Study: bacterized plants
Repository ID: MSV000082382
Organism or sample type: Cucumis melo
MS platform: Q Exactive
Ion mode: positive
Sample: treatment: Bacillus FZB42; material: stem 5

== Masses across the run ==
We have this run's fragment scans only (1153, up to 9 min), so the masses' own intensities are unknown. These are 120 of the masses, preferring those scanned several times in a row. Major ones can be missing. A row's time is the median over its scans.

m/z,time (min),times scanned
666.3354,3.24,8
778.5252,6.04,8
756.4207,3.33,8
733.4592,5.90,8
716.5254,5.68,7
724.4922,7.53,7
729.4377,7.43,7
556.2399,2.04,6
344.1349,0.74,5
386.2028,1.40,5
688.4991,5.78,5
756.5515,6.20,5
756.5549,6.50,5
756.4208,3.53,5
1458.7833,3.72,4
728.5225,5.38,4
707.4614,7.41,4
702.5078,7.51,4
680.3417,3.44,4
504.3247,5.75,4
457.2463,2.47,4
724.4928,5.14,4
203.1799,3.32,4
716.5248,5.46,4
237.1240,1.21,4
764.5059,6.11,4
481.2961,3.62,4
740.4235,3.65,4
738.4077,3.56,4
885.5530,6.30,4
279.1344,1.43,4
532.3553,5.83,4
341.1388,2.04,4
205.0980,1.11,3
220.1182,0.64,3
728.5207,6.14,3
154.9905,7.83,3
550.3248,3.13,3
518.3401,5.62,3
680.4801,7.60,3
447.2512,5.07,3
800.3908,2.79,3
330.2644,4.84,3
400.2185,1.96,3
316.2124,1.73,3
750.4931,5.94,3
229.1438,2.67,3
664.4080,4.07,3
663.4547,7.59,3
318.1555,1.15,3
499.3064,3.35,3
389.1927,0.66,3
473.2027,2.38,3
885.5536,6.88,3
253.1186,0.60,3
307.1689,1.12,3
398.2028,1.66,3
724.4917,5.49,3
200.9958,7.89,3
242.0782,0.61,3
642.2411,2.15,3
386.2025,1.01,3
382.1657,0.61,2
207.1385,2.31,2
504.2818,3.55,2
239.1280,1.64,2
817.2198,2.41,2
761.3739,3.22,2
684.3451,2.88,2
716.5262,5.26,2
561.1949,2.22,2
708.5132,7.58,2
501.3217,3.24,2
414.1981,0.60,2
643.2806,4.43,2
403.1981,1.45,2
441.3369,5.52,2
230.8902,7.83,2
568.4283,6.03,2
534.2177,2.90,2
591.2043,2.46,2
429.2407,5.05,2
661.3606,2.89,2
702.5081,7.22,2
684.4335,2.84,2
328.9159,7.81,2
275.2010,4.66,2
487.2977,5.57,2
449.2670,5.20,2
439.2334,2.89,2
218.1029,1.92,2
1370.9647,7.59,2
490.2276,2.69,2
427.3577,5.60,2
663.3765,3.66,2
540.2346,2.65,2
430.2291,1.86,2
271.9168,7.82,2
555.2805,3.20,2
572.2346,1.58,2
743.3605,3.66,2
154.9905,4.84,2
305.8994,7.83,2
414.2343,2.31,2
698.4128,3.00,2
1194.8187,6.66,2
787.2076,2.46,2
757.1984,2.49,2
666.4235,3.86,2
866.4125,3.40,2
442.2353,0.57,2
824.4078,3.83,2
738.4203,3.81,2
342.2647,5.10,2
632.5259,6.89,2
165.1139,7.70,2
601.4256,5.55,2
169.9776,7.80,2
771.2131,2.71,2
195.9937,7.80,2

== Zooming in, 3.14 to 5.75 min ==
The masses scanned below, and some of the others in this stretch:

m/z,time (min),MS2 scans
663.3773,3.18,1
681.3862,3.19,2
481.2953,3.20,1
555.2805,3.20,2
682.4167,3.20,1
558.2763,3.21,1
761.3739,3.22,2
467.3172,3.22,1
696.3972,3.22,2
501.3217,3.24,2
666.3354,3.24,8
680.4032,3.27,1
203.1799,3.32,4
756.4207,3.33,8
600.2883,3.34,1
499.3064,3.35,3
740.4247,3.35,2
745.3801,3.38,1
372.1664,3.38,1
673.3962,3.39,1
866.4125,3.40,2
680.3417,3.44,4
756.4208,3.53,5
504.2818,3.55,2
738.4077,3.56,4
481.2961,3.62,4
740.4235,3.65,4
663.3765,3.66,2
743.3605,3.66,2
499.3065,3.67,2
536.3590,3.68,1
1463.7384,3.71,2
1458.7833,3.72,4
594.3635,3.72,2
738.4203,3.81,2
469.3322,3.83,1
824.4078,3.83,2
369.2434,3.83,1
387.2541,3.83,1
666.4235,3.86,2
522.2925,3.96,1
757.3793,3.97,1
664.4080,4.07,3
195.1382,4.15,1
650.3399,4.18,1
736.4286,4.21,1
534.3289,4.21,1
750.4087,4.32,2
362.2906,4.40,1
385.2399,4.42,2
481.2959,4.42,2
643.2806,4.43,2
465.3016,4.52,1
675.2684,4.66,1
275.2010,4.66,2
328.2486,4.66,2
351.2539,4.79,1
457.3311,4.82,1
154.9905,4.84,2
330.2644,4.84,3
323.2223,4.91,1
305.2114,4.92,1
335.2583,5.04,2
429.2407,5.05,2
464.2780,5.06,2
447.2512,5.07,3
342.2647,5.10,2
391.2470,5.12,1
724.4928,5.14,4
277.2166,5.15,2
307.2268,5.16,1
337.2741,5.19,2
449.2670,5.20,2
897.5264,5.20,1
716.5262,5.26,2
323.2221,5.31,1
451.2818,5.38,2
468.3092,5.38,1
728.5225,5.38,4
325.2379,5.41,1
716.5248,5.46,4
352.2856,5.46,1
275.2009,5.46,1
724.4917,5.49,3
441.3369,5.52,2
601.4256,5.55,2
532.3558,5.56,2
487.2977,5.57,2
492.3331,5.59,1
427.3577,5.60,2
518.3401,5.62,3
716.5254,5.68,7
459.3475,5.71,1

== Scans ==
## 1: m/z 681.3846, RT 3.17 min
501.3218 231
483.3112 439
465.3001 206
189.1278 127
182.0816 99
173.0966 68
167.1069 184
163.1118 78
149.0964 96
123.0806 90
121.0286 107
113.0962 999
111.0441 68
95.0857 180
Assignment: [M+H]+ of C36H56O12; a weak lead is CC(C)(O)CCC(=O)C(C)(O)C1C(O)CC2(C)C3CC=C4C(CC(OC5OC(CO)C(O)C(O)C5O)C(=O)C4(C)C)C3(C)C(=O)CC12C or something close to it. Confidence 0.51.
Fragment ions:
m/z 95.0857 C7H11+
m/z 111.0441 C6H7O2+
m/z 113.0962 C7H13O+
m/z 121.0286 C7H5O2+
m/z 123.0806 C8H11O+
m/z 149.0964 C10H13O+
m/z 163.1118 C11H15O+
m/z 167.1069 C10H15O2+
m/z 173.0966 C12H13O+
m/z 189.1278 C13H17O+
m/z 483.3112 C30H43O5+
m/z 501.3218 C30H45O6+

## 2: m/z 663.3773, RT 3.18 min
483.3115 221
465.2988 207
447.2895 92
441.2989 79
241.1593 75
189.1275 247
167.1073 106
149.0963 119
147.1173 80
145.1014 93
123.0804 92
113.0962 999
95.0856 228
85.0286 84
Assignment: Elutes with scan 1, and together they fit one molecule, C36H56O12, as [M+H]+ there and [M+H-H2O]+ here. So this ion is probably C36H55O11+.
Fragment ions:
m/z 85.0286 C4H5O2+
m/z 95.0856 C7H11+
m/z 113.0962 C7H13O+
m/z 123.0804 C8H11O+
m/z 145.1014 C11H13+
m/z 147.1173 C11H15+
m/z 149.0963 C10H13O+
m/z 167.1073 C10H15O2+
m/z 189.1275 C13H17O+
m/z 241.1593 C17H21O+
m/z 441.2989 C28H41O4+
m/z 465.2988 C30H41O4+
m/z 483.3115 C30H43O5+

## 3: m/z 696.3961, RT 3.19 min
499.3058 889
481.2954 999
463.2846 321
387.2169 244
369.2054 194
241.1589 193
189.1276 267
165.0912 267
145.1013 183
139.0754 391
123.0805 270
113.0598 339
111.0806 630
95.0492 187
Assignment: [M+NH4]+ of C36H54O12. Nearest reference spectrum arvenin III, CC(C)(O)C=CC(=O)C(C)(O)C1C(O)CC2(C)C3CC=C4C(CC(OC5OC(CO)C(O)C(O)C5O)C(=O)C4(C)C)C3(C)C(=O)CC12C; the fit is partial, so an isomer is as likely.
Fragment ions:
m/z 95.0492 C6H7O+
m/z 111.0806 C7H11O+
m/z 113.0598 C6H9O2+
m/z 123.0805 C8H11O+
m/z 139.0754 C8H11O2+
m/z 145.1013 C11H13+
m/z 189.1276 C13H17O+
m/z 241.1589 C17H21O+
m/z 369.2054 C23H29O4+
m/z 387.2169 C23H31O5+
m/z 499.3058 C30H43O6+

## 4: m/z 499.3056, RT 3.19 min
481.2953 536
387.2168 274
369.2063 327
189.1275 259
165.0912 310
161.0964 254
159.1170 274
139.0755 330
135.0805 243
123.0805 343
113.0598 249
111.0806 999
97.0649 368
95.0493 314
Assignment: Ion formula C30H43O6+; adduct and structure open. Confidence 1.00.
Fragment ions:
m/z 95.0493 C6H7O+
m/z 97.0649 C6H9O+
m/z 111.0806 C7H11O+
m/z 113.0598 C6H9O2+
m/z 123.0805 C8H11O+
m/z 135.0805 C9H11O+
m/z 139.0755 C8H11O2+
m/z 159.1170 C12H15+
m/z 161.0964 C11H13O+
m/z 165.0912 C10H13O2+
m/z 189.1275 C13H17O+
m/z 369.2063 C23H29O4+
m/z 387.2168 C23H31O5+
m/z 481.2953 C30H41O5+ (H2O lost)

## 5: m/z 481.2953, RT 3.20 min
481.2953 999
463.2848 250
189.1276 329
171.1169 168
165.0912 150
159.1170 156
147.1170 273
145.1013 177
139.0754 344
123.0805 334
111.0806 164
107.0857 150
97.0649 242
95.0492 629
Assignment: Ion formula C30H41O5+; adduct and structure open. Possibly formed in the source. Confidence 1.00.
Fragment ions:
m/z 95.0492 C6H7O+
m/z 97.0649 C6H9O+
m/z 107.0857 C8H11+
m/z 111.0806 C7H11O+
m/z 123.0805 C8H11O+
m/z 139.0754 C8H11O2+
m/z 145.1013 C11H13+
m/z 147.1170 C11H15+
m/z 159.1170 C12H15+
m/z 165.0912 C10H13O2+
m/z 171.1169 C13H15+
m/z 189.1276 C13H17O+
m/z 463.2848 C30H39O4+ (H2O lost)
m/z 481.2953 C30H41O5+ (precursor)

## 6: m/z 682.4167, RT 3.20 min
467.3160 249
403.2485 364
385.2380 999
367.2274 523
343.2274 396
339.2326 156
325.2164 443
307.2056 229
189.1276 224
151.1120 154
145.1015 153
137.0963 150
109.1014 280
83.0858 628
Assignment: Ion C36H60NO11+, likely [M+NH4]+ of C36H56O11; structure open. Confidence 0.99.
Fragment ions:
m/z 83.0858 C6H11+
m/z 109.1014 C8H13+
m/z 137.0963 C9H13O+
m/z 145.1015 C11H13+
m/z 151.1120 C10H15O+
m/z 189.1276 C13H17O+
m/z 307.2056 C22H27O+
m/z 325.2164 C22H29O2+
m/z 339.2326 C23H31O2+
m/z 343.2274 C22H31O3+
m/z 367.2274 C24H31O3+
m/z 385.2380 C24H33O4+
m/z 403.2485 C24H35O5+

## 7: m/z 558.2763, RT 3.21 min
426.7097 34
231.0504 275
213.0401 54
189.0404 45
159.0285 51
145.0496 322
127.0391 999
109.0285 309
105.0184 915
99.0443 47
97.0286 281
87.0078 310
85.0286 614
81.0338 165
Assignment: Ion C23H44NO14+, likely [M+NH4]+ of C23H40O14; structure open. Confidence 0.98.
Fragment ions:
m/z 81.0338 C5H5O+
m/z 85.0286 C4H5O2+
m/z 87.0078 C3H3O3+
m/z 97.0286 C5H5O2+
m/z 99.0443 C5H7O2+
m/z 105.0184 C3H5O4+
m/z 109.0285 C6H5O2+
m/z 127.0391 C6H7O3+
m/z 145.0496 C6H9O4+
m/z 159.0285 C6H7O5+
m/z 189.0404 C7H9O6+
m/z 213.0401 C9H9O6+
m/z 231.0504 C9H11O7+

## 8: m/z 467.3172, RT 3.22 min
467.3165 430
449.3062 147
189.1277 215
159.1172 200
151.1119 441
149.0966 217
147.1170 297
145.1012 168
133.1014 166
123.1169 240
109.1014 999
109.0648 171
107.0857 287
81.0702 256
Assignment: Ion formula C30H43O4+; adduct and structure open. Possibly formed in the source. Confidence 0.97.
Fragment ions:
m/z 81.0702 C6H9+
m/z 107.0857 C8H11+
m/z 109.0648 C7H9O+
m/z 109.1014 C8H13+
m/z 123.1169 C9H15+
m/z 133.1014 C10H13+
m/z 145.1012 C11H13+
m/z 147.1170 C11H15+
m/z 149.0966 C10H13O+
m/z 151.1119 C10H15O+
m/z 159.1172 C12H15+
m/z 189.1277 C13H17O+
m/z 449.3062 C30H41O3+ (H2O lost)
m/z 467.3165 C30H43O4+ (precursor)

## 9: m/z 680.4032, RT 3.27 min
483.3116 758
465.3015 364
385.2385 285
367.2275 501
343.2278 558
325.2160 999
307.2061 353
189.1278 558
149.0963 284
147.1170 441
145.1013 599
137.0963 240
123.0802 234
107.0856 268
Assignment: Ion C36H58NO11+, likely [M+NH4]+ of C36H54O11; structure open. Confidence 0.93. Likely class: Steroids and steroid derivatives.
Fragment ions:
m/z 107.0856 C8H11+
m/z 123.0802 C8H11O+
m/z 137.0963 C9H13O+
m/z 145.1013 C11H13+
m/z 147.1170 C11H15+
m/z 149.0963 C10H13O+
m/z 189.1278 C13H17O+
m/z 307.2061 C22H27O+
m/z 325.2160 C22H29O2+
m/z 343.2278 C22H31O3+
m/z 367.2275 C24H31O3+
m/z 385.2385 C24H33O4+
m/z 483.3116 C30H43O5+

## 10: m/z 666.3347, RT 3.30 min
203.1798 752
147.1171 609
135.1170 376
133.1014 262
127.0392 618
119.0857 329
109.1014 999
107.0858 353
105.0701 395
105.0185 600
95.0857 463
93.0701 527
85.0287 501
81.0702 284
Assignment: Ion C30H52NO15+, likely [M+NH4]+ of C30H48O15; structure open. Confidence 0.99.
Fragment ions:
m/z 81.0702 C6H9+
m/z 85.0287 C4H5O2+
m/z 93.0701 C7H9+
m/z 95.0857 C7H11+
m/z 105.0185 C3H5O4+
m/z 105.0701 C8H9+
m/z 107.0858 C8H11+
m/z 109.1014 C8H13+
m/z 119.0857 C9H11+
m/z 127.0392 C6H7O3+
m/z 133.1014 C10H13+
m/z 135.1170 C10H15+
m/z 147.1171 C11H15+
m/z 203.1798 C15H23+

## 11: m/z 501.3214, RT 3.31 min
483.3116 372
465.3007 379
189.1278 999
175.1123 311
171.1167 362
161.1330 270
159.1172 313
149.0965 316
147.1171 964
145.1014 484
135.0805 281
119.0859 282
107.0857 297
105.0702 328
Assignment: Ion formula C30H45O6+; adduct and structure open. Possibly formed in the source. Confidence 1.00.
Fragment ions:
m/z 105.0702 C8H9+
m/z 107.0857 C8H11+
m/z 119.0859 C9H11+
m/z 135.0805 C9H11O+
m/z 145.1014 C11H13+
m/z 147.1171 C11H15+
m/z 149.0965 C10H13O+
m/z 159.1172 C12H15+
m/z 161.1330 C12H17+
m/z 171.1167 C13H15+
m/z 175.1123 C12H15O+
m/z 189.1278 C13H17O+
m/z 465.3007 C30H41O4+ (2 H2O lost)
m/z 483.3116 C30H43O5+ (H2O lost)

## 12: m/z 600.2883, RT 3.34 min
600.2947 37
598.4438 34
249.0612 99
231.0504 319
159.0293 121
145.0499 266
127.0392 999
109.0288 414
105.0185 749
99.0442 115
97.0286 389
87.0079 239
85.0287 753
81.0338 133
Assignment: Ion C25H46NO15+, likely [M+NH4]+ of C25H42O15; structure open. Confidence 0.99.
Fragment ions:
m/z 81.0338 C5H5O+
m/z 85.0287 C4H5O2+
m/z 87.0079 C3H3O3+
m/z 97.0286 C5H5O2+
m/z 99.0442 C5H7O2+
m/z 105.0185 C3H5O4+
m/z 109.0288 C6H5O2+
m/z 127.0392 C6H7O3+
m/z 145.0499 C6H9O4+
m/z 159.0293 C6H7O5+
m/z 231.0504 C9H11O7+
m/z 249.0612 C9H13O8+

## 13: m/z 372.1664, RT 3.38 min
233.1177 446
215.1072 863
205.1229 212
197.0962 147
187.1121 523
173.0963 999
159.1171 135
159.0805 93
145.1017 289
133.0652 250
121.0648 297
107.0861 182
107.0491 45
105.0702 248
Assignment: Ion C17H26NO8+, likely [M+NH4]+ of C17H22O8; structure open. Confidence 0.97.
Fragment ions:
m/z 105.0702 C8H9+
m/z 107.0491 C7H7O+
m/z 107.0861 C8H11+
m/z 121.0648 C8H9O+
m/z 133.0652 C9H9O+
m/z 145.1017 C11H13+
m/z 159.0805 C11H11O+
m/z 159.1171 C12H15+
m/z 173.0963 C12H13O+
m/z 187.1121 C13H15O+
m/z 197.0962 C14H13O+
m/z 205.1229 C13H17O2+
m/z 215.1072 C14H15O2+
m/z 233.1177 C14H17O3+

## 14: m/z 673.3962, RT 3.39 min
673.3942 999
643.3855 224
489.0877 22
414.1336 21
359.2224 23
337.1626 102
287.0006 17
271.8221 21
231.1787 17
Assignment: Best ion formula, uncertain: C36H58NaO10+. Another ion of the same compound would help confirm this. Confidence 0.75.
Fragment ions:
m/z 287.0006 C8H8NaO10+
m/z 337.1626 C16H26NaO6+
m/z 359.2224 C22H31O4+
m/z 643.3855 C35H56NaO9+ (CH2O lost)
m/z 673.3942 C36H58NaO10+ (precursor)

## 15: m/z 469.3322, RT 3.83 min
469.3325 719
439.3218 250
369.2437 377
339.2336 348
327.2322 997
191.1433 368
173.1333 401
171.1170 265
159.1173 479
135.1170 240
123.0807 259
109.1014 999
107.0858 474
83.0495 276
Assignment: Ion formula C30H45O4+; adduct and structure open. Confidence 1.00.
Fragment ions:
m/z 83.0495 C5H7O+
m/z 107.0858 C8H11+
m/z 109.1014 C8H13+
m/z 123.0807 C8H11O+
m/z 135.1170 C10H15+
m/z 159.1173 C12H15+
m/z 171.1170 C13H15+
m/z 173.1333 C13H17+
m/z 191.1433 C13H19O+
m/z 327.2322 C22H31O2+
m/z 339.2336 C23H31O2+
m/z 369.2437 C24H33O3+
m/z 439.3218 C29H43O3+ (CH2O lost)
m/z 469.3325 C30H45O4+ (precursor)

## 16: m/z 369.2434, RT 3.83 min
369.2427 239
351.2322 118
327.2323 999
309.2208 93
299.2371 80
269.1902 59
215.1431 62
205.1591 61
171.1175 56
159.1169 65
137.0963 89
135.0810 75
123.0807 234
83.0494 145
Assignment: Ion formula C24H33O3+; adduct and structure open. Confidence 1.00.
Fragment ions:
m/z 83.0494 C5H7O+
m/z 123.0807 C8H11O+
m/z 135.0810 C9H11O+
m/z 137.0963 C9H13O+
m/z 159.1169 C12H15+
m/z 171.1175 C13H15+
m/z 205.1591 C14H21O+
m/z 215.1431 C15H19O+
m/z 269.1902 C19H25O+
m/z 299.2371 C21H31O+ (C3H2O2 lost)
m/z 309.2208 C22H29O+ (C2H4O2 lost)
m/z 327.2323 C22H31O2+ (C2H2O lost)
m/z 351.2322 C24H31O2+ (H2O lost)
m/z 369.2427 C24H33O3+ (precursor)

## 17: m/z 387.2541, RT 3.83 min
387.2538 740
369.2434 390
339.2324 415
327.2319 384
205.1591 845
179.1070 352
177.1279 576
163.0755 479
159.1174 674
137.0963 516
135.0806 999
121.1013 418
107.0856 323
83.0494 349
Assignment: Ion formula C24H35O4+; adduct and structure open. Confidence 0.99.
Fragment ions:
m/z 83.0494 C5H7O+
m/z 107.0856 C8H11+
m/z 121.1013 C9H13+
m/z 135.0806 C9H11O+
m/z 137.0963 C9H13O+
m/z 159.1174 C12H15+
m/z 163.0755 C10H11O2+
m/z 177.1279 C12H17O+
m/z 179.1070 C11H15O2+
m/z 205.1591 C14H21O+
m/z 327.2319 C22H31O2+ (C2H4O2 lost)
m/z 339.2324 C23H31O2+ (CH4O2 lost)
m/z 369.2434 C24H33O3+ (H2O lost)
m/z 387.2538 C24H35O4+ (precursor)

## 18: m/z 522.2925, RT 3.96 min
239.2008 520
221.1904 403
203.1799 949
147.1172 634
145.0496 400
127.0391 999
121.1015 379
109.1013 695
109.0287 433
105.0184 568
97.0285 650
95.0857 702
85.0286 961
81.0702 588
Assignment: Ion C24H44NO11+, likely [M+NH4]+ of C24H40O11; structure open. Confidence 0.98.
Fragment ions:
m/z 81.0702 C6H9+
m/z 85.0286 C4H5O2+
m/z 95.0857 C7H11+
m/z 97.0285 C5H5O2+
m/z 105.0184 C3H5O4+
m/z 109.0287 C6H5O2+
m/z 109.1013 C8H13+
m/z 121.1015 C9H13+
m/z 127.0391 C6H7O3+
m/z 145.0496 C6H9O4+
m/z 147.1172 C11H15+
m/z 203.1799 C15H23+
m/z 221.1904 C15H25O+
m/z 239.2008 C15H27O2+

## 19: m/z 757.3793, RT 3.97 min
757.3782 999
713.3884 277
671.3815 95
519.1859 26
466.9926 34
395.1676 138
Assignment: Ion C39H58NaO13+, likely [M+Na]+ of C39H58O13; structure open. Confidence 0.94.
Fragment ions:
m/z 395.1676 C18H28NaO8+
m/z 671.3815 C38H55O10+ (CH3NaO3 lost)
m/z 713.3884 C38H58NaO11+ (CO2 lost)
m/z 757.3782 C39H58NaO13+ (precursor)

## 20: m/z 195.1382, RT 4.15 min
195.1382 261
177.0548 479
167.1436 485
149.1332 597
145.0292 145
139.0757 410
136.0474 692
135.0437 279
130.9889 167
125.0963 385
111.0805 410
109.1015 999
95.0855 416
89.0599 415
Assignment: Ion formula C12H19O2+; adduct and structure open. Confidence 1.00.
Fragment ions:
m/z 95.0855 C7H11+
m/z 109.1015 C8H13+ (C4H6O2 lost)
m/z 111.0805 C7H11O+ (C5H8O lost)
m/z 125.0963 C8H13O+ (C4H6O lost)
m/z 139.0757 C8H11O2+ (C4H8 lost)
m/z 149.1332 C11H17+ (CH2O2 lost)
m/z 167.1436 C11H19O+ (CO lost)
m/z 195.1382 C12H19O2+ (precursor)

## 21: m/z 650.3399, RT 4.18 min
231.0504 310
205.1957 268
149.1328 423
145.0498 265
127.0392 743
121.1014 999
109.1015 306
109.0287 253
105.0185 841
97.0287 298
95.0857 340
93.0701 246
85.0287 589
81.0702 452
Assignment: Ion C30H52NO14+, likely [M+NH4]+ of C30H48O14; structure open. Confidence 0.93.
Fragment ions:
m/z 81.0702 C6H9+
m/z 85.0287 C4H5O2+
m/z 93.0701 C7H9+
m/z 95.0857 C7H11+
m/z 97.0287 C5H5O2+
m/z 105.0185 C3H5O4+
m/z 109.0287 C6H5O2+
m/z 109.1015 C8H13+
m/z 121.1014 C9H13+
m/z 127.0392 C6H7O3+
m/z 145.0498 C6H9O4+
m/z 149.1328 C11H17+
m/z 205.1957 C15H25+
m/z 231.0504 C9H11O7+

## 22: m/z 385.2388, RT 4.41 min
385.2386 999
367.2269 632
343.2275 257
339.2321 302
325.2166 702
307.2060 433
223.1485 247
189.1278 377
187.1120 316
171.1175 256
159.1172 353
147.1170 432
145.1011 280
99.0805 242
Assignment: Best ion formula, uncertain: C24H33O4+. Confidence 0.79.
Fragment ions:
m/z 99.0805 C6H11O+
m/z 145.1011 C11H13+
m/z 147.1170 C11H15+
m/z 159.1172 C12H15+
m/z 171.1175 C13H15+
m/z 187.1120 C13H15O+
m/z 189.1278 C13H17O+
m/z 223.1485 C17H19+
m/z 307.2060 C22H27O+ (C2H6O3 lost)
m/z 325.2166 C22H29O2+ (C2H4O2 lost)
m/z 339.2321 C23H31O2+ (CH2O2 lost)
m/z 343.2275 C22H31O3+ (C2H2O lost)
m/z 367.2269 C24H31O3+ (H2O lost)
m/z 385.2386 C24H33O4+ (precursor)

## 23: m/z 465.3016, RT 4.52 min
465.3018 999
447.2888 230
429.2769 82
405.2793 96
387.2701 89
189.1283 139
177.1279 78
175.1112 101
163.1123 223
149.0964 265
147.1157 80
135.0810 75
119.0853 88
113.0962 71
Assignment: Best ion formula, uncertain: C30H41O4+. Confidence 0.54.
Fragment ions:
m/z 113.0962 C7H13O+
m/z 119.0853 C9H11+
m/z 135.0810 C9H11O+
m/z 149.0964 C10H13O+
m/z 163.1123 C11H15O+
m/z 175.1112 C12H15O+
m/z 177.1279 C12H17O+
m/z 189.1283 C13H17O+
m/z 387.2701 C28H35O+ (C2H6O3 lost)
m/z 405.2793 C28H37O2+ (C2H4O2 lost)
m/z 447.2888 C30H39O3+ (H2O lost)
m/z 465.3018 C30H41O4+ (precursor)

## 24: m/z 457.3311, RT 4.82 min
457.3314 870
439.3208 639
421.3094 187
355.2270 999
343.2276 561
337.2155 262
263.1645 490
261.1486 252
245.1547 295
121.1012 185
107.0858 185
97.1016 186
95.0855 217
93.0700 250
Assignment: Ion formula C29H45O4+; adduct and structure open. Confidence 0.99.
Fragment ions:
m/z 93.0700 C7H9+
m/z 95.0855 C7H11+
m/z 97.1016 C7H13+
m/z 107.0858 C8H11+
m/z 121.1012 C9H13+
m/z 245.1547 C16H21O2+
m/z 261.1486 C16H21O3+
m/z 263.1645 C16H23O3+
m/z 343.2276 C22H31O3+
m/z 355.2270 C23H31O3+
m/z 421.3094 C29H41O2+ (2 H2O lost)
m/z 439.3208 C29H43O3+ (H2O lost)
m/z 457.3314 C29H45O4+ (precursor)

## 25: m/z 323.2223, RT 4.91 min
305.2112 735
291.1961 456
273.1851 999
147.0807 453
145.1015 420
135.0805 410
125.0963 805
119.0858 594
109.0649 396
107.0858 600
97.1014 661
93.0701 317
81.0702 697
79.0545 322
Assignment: Ion formula C19H31O4+; adduct and structure open. Confidence 1.00.
Fragment ions:
m/z 79.0545 C6H7+
m/z 81.0702 C6H9+
m/z 93.0701 C7H9+
m/z 97.1014 C7H13+
m/z 107.0858 C8H11+
m/z 109.0649 C7H9O+
m/z 119.0858 C9H11+
m/z 125.0963 C8H13O+
m/z 135.0805 C9H11O+
m/z 145.1015 C11H13+
m/z 147.0807 C10H11O+
m/z 273.1851 C18H25O2+
m/z 291.1961 C18H27O3+ (CH4O lost)
m/z 305.2112 C19H29O3+ (H2O lost)

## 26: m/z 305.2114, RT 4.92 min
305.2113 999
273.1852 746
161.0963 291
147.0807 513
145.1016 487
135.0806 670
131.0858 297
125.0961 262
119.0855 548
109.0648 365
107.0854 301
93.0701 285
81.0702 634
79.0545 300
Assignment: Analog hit: FA 18:3;O2 | [M+H-H2O]+ | delta +12.0000 | +C. 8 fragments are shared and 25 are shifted. That gives C19H29O3+. The link is tentative.
Fragment ions:
m/z 79.0545 C6H7+
m/z 81.0702 C6H9+
m/z 93.0701 C7H9+
m/z 107.0854 C8H11+
m/z 109.0648 C7H9O+
m/z 119.0855 C9H11+
m/z 125.0961 C8H13O+
m/z 131.0858 C10H11+
m/z 135.0806 C9H11O+
m/z 145.1016 C11H13+
m/z 147.0807 C10H11O+
m/z 161.0963 C11H13O+
m/z 305.2113 C19H29O3+ (precursor)

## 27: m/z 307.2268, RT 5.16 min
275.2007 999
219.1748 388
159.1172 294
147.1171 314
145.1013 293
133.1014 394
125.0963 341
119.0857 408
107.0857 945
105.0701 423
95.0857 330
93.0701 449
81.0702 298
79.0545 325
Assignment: Ion formula C19H31O3+; adduct and structure open. Confidence 1.00.
Fragment ions:
m/z 79.0545 C6H7+
m/z 81.0702 C6H9+
m/z 93.0701 C7H9+
m/z 95.0857 C7H11+
m/z 105.0701 C8H9+
m/z 107.0857 C8H11+
m/z 119.0857 C9H11+
m/z 125.0963 C8H13O+
m/z 133.1014 C10H13+
m/z 145.1013 C11H13+
m/z 147.1171 C11H15+
m/z 159.1172 C12H15+
m/z 219.1748 C15H23O+ (C4H8O2 lost)
m/z 275.2007 C18H27O2+ (CH4O lost)

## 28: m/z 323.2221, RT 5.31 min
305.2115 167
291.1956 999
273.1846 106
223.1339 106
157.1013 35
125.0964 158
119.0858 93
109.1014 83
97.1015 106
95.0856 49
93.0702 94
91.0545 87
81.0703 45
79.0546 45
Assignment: Ion formula C19H31O4+; adduct and structure open. Confidence 1.00.
Fragment ions:
m/z 79.0546 C6H7+
m/z 81.0703 C6H9+
m/z 91.0545 C7H7+
m/z 93.0702 C7H9+
m/z 95.0856 C7H11+
m/z 97.1015 C7H13+
m/z 109.1014 C8H13+
m/z 119.0858 C9H11+
m/z 125.0964 C8H13O+
m/z 223.1339 C13H19O3+
m/z 273.1846 C18H25O2+
m/z 291.1956 C18H27O3+ (CH4O lost)
m/z 305.2115 C19H29O3+ (H2O lost)

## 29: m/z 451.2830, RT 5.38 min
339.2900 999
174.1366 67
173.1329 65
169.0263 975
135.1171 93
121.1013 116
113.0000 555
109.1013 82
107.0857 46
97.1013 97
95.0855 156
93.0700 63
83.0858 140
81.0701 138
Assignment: [M+H]+ of C22H43O7P; a weak lead is CCCCCCCCC=CCCCCCCCC(=O)OCC(O)COP(=O)(O)OC or something close to it. Confidence 0.63.
Fragment ions:
m/z 81.0701 C6H9+
m/z 83.0858 C6H11+
m/z 93.0700 C7H9+
m/z 95.0855 C7H11+
m/z 97.1013 C7H13+
m/z 107.0857 C8H11+
m/z 109.1013 C8H13+
m/z 113.0000 CH6O4P+
m/z 121.1013 C9H13+
m/z 135.1171 C10H15+
m/z 169.0263 C4H10O5P+
m/z 173.1329 C13H17+
m/z 339.2900 C21H39O3+

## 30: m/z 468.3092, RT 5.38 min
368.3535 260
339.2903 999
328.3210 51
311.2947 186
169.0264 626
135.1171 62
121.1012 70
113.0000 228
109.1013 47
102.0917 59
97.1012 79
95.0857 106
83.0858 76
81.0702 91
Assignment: Comes out with scan 29, and together they fit one molecule, C22H43O7P, as [M+H]+ there and [M+NH4]+ here. So this ion is probably C22H47NO7P+.
Fragment ions:
m/z 81.0702 C6H9+
m/z 83.0858 C6H11+
m/z 95.0857 C7H11+
m/z 97.1012 C7H13+
m/z 109.1013 C8H13+
m/z 113.0000 CH6O4P+
m/z 121.1012 C9H13+
m/z 135.1171 C10H15+
m/z 169.0264 C4H10O5P+
m/z 311.2947 C20H39O2+
m/z 328.3210 C20H42NO2+
m/z 339.2903 C21H39O3+
Chance of each structure for C22H43O7P [M+NH4]+:
CCCCCCCCC=CCCCCCCCC(=O)OCC(O)COP(=O)(O)OC 0.49
CCCCCCCCC=CCCCCCCCC(=O)OC(CO)COP(=O)(O)OC 0.07
none of these 0.44

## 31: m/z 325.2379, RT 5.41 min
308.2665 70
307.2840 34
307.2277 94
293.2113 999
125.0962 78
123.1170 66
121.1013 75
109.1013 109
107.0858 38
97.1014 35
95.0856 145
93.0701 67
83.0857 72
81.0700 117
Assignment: Ion formula C19H33O4+; adduct and structure open. Confidence 1.00.
Fragment ions:
m/z 81.0700 C6H9+
m/z 83.0857 C6H11+
m/z 93.0701 C7H9+
m/z 95.0856 C7H11+
m/z 109.1013 C8H13+
m/z 121.1013 C9H13+
m/z 123.1170 C9H15+
m/z 125.0962 C8H13O+
m/z 293.2113 C18H29O3+ (CH4O lost)
m/z 307.2277 C19H31O3+ (H2O lost)

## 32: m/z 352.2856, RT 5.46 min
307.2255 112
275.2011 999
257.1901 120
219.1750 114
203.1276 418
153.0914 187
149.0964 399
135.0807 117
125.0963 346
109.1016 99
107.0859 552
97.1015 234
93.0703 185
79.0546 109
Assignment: Ion formula C21H38NO3+; adduct and structure open. Confidence 1.00.
Fragment ions:
m/z 79.0546 C6H7+
m/z 93.0703 C7H9+
m/z 97.1015 C7H13+
m/z 107.0859 C8H11+
m/z 109.1016 C8H13+
m/z 125.0963 C8H13O+
m/z 135.0807 C9H11O+
m/z 149.0964 C10H13O+
m/z 153.0914 C9H13O2+
m/z 219.1750 C15H23O+
m/z 257.1901 C18H25O+
m/z 275.2011 C18H27O2+

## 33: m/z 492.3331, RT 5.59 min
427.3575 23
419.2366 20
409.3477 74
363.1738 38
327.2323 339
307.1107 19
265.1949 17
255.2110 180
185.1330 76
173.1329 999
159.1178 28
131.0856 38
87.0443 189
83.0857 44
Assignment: Ion C28H46NO6+, likely [M+NH4]+ of C28H42O6; structure open. Confidence 0.96.
Fragment ions:
m/z 83.0857 C6H11+
m/z 87.0443 C4H7O2+
m/z 173.1329 C13H17+
m/z 185.1330 C14H17+
m/z 255.2110 C19H27+
m/z 327.2323 C22H31O2+
Chance of each structure for C28H42O6 [M+NH4]+:
CC(=O)OCCOCCOCCOC(=O)C1(C)CCCC2(C)c3ccc(C(C)C)cc3CCC12 (in silico) 0.21
none of these 0.79

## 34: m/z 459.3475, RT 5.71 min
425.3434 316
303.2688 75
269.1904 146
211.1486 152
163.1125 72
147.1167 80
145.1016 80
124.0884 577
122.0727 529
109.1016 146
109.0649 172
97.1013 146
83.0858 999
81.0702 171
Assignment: Best ion formula, uncertain: C29H47O4+. Confidence 0.79.
Fragment ions:
m/z 81.0702 C6H9+
m/z 83.0858 C6H11+
m/z 97.1013 C7H13+
m/z 109.0649 C7H9O+
m/z 109.1016 C8H13+
m/z 122.0727 C8H10O+•
m/z 145.1016 C11H13+
m/z 147.1167 C11H15+
m/z 163.1125 C11H15O+
m/z 211.1486 C16H19+
m/z 269.1904 C19H25O+
m/z 303.2688 C21H35O+

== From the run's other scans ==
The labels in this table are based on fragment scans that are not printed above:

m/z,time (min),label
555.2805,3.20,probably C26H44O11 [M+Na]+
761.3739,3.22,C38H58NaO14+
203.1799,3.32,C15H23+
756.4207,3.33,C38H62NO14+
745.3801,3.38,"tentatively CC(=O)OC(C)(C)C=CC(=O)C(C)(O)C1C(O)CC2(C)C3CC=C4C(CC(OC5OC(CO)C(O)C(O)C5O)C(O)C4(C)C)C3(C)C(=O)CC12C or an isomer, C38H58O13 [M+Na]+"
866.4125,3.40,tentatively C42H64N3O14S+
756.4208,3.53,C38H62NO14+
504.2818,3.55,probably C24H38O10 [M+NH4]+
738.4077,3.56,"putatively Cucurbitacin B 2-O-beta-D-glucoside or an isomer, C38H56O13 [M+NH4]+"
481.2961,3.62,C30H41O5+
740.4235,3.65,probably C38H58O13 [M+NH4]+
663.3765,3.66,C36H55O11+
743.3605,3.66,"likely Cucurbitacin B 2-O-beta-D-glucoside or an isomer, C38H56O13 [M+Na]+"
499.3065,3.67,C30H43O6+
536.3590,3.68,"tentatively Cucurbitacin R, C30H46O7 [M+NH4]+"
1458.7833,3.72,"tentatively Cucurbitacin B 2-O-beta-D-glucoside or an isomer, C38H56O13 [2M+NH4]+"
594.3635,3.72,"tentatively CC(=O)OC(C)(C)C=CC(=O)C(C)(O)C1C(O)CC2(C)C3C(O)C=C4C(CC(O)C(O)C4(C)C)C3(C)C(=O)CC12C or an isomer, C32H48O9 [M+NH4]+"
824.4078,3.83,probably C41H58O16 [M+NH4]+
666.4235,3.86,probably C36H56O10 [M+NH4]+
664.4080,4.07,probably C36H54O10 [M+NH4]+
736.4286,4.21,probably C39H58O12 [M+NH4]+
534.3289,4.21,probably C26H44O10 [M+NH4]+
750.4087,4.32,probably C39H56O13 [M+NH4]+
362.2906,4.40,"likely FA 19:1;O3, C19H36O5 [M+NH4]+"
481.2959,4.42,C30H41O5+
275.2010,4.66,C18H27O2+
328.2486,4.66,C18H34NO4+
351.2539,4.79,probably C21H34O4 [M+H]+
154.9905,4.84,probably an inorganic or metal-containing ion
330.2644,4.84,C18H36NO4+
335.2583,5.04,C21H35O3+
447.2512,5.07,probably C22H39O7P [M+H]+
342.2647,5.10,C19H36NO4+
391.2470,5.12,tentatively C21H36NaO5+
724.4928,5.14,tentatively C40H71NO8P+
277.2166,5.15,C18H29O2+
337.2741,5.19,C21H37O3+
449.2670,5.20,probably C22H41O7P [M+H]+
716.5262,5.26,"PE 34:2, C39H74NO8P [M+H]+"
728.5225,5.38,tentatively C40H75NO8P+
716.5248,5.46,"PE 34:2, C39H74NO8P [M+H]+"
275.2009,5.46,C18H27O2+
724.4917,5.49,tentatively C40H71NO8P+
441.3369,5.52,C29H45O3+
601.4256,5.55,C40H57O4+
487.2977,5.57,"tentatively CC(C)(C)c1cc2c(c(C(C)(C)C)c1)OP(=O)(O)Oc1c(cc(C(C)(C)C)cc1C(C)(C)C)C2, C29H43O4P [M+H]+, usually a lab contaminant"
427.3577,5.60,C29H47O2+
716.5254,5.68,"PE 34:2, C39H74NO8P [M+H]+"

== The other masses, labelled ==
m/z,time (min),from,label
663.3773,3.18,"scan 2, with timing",probably [M+H-H2O]+ of the molecule that gives 681.3862 (C36H56O12)
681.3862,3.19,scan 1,"tentatively CC(C)(O)CCC(=O)C(C)(O)C1C(O)CC2(C)C3CC=C4C(CC(OC5OC(CO)C(O)C(O)C5O)C(=O)C4(C)C)C3(C)C(=O)CC12C or an isomer, C36H56O12 [M+H]+"
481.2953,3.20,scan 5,C30H41O5+
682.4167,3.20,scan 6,probably C36H56O11 [M+NH4]+
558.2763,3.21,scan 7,probably C23H40O14 [M+NH4]+
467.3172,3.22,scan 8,C30H43O4+
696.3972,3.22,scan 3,"tentatively arvenin III or an isomer, C36H54O12 [M+NH4]+"
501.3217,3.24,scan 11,C30H45O6+
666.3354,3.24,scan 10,probably C30H48O15 [M+NH4]+
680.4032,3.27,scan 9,probably C36H54O11 [M+NH4]+
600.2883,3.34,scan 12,probably C25H42O15 [M+NH4]+
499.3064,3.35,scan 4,C30H43O6+
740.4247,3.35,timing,probably [M+NH4]+ of the molecule that gives 745.3801 (C38H58O13)
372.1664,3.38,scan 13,probably C17H22O8 [M+NH4]+
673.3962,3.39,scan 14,tentatively C36H58NaO10+
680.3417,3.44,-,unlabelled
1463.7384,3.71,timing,probably [2M+Na]+ of the molecule that gives 1458.7833 (tentatively Cucurbitacin B 2-O-beta-D-glucoside or an isomer)
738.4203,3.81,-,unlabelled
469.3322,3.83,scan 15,C30H45O4+
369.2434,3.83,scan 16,C24H33O3+
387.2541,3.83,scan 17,C24H35O4+
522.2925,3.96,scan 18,probably C24H40O11 [M+NH4]+
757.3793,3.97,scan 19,probably C39H58O13 [M+Na]+
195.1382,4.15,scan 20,C12H19O2+
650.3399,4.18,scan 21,probably C30H48O14 [M+NH4]+
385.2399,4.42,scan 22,tentatively C24H33O4+
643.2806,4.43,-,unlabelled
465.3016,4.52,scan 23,tentatively C30H41O4+
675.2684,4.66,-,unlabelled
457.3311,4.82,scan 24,C29H45O4+
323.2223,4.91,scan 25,C19H31O4+
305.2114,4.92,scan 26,C19H29O3+
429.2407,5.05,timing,probably [M+H-H2O]+ of the molecule that gives 447.2512 (C22H39O7P)
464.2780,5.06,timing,probably [M+NH4]+ of the molecule that gives 447.2512 (C22H39O7P)
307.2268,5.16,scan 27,C19H31O3+
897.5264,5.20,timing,probably [2M+H]+ of the molecule that gives 449.2670 (C22H41O7P)
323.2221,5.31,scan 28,C19H31O4+
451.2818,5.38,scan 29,"tentatively CCCCCCCCC=CCCCCCCCC(=O)OCC(O)COP(=O)(O)OC or an isomer, C22H43O7P [M+H]+"
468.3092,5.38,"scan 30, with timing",probably [M+NH4]+ of the molecule that gives 451.2818 (tentatively CCCCCCCCC=CCCCCCCCC(=O)OCC(O)COP(=O)(O)OC or an isomer)
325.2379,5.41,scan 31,C19H33O4+
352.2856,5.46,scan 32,C21H38NO3+
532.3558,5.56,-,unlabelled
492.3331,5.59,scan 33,probably C28H42O6 [M+NH4]+
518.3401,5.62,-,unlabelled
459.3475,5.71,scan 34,tentatively C29H47O4+

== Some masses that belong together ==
- At 3.19 min, 2 masses probably come from one molecule, tentatively CC(C)(O)CCC(=O)C(C)(O)C1C(O)CC2(C)C3CC=C4C(CC(OC5OC(CO)C(O)C(O)C5O)C(=O)C4(C)C)C3(C)C(=O)CC12C or an isomer (C36H56O12): 681.3862 [M+H]+ and 663.3773 [M+H-H2O]+.
- At 3.38 min, 2 masses probably come from one molecule, tentatively CC(=O)OC(C)(C)C=CC(=O)C(C)(O)C1C(O)CC2(C)C3CC=C4C(CC(OC5OC(CO)C(O)C(O)C5O)C(O)C4(C)C)C3(C)C(=O)CC12C or an isomer (C38H58O13): 745.3801 [M+Na]+ and 740.4247 [M+NH4]+.
- At 3.72 min, 2 masses probably come from one molecule, tentatively Cucurbitacin B 2-O-beta-D-glucoside or an isomer (C38H56O13): 1458.7833 [2M+NH4]+ and 1463.7384 [2M+Na]+.
- At 5.07 min, 3 masses probably come from one molecule, C22H39O7P: 447.2512 [M+H]+, 464.2780 [M+NH4]+ and 429.2407 [M+H-H2O]+.
- At 5.20 min, 2 masses probably come from one molecule, C22H41O7P: 449.2670 [M+H]+ and 897.5264 [2M+H]+.
- At 5.38 min, 2 masses probably come from one molecule, tentatively CCCCCCCCC=CCCCCCCCC(=O)OCC(O)COP(=O)(O)OC or an isomer (C22H43O7P): 451.2818 [M+H]+ and 468.3092 [M+NH4]+.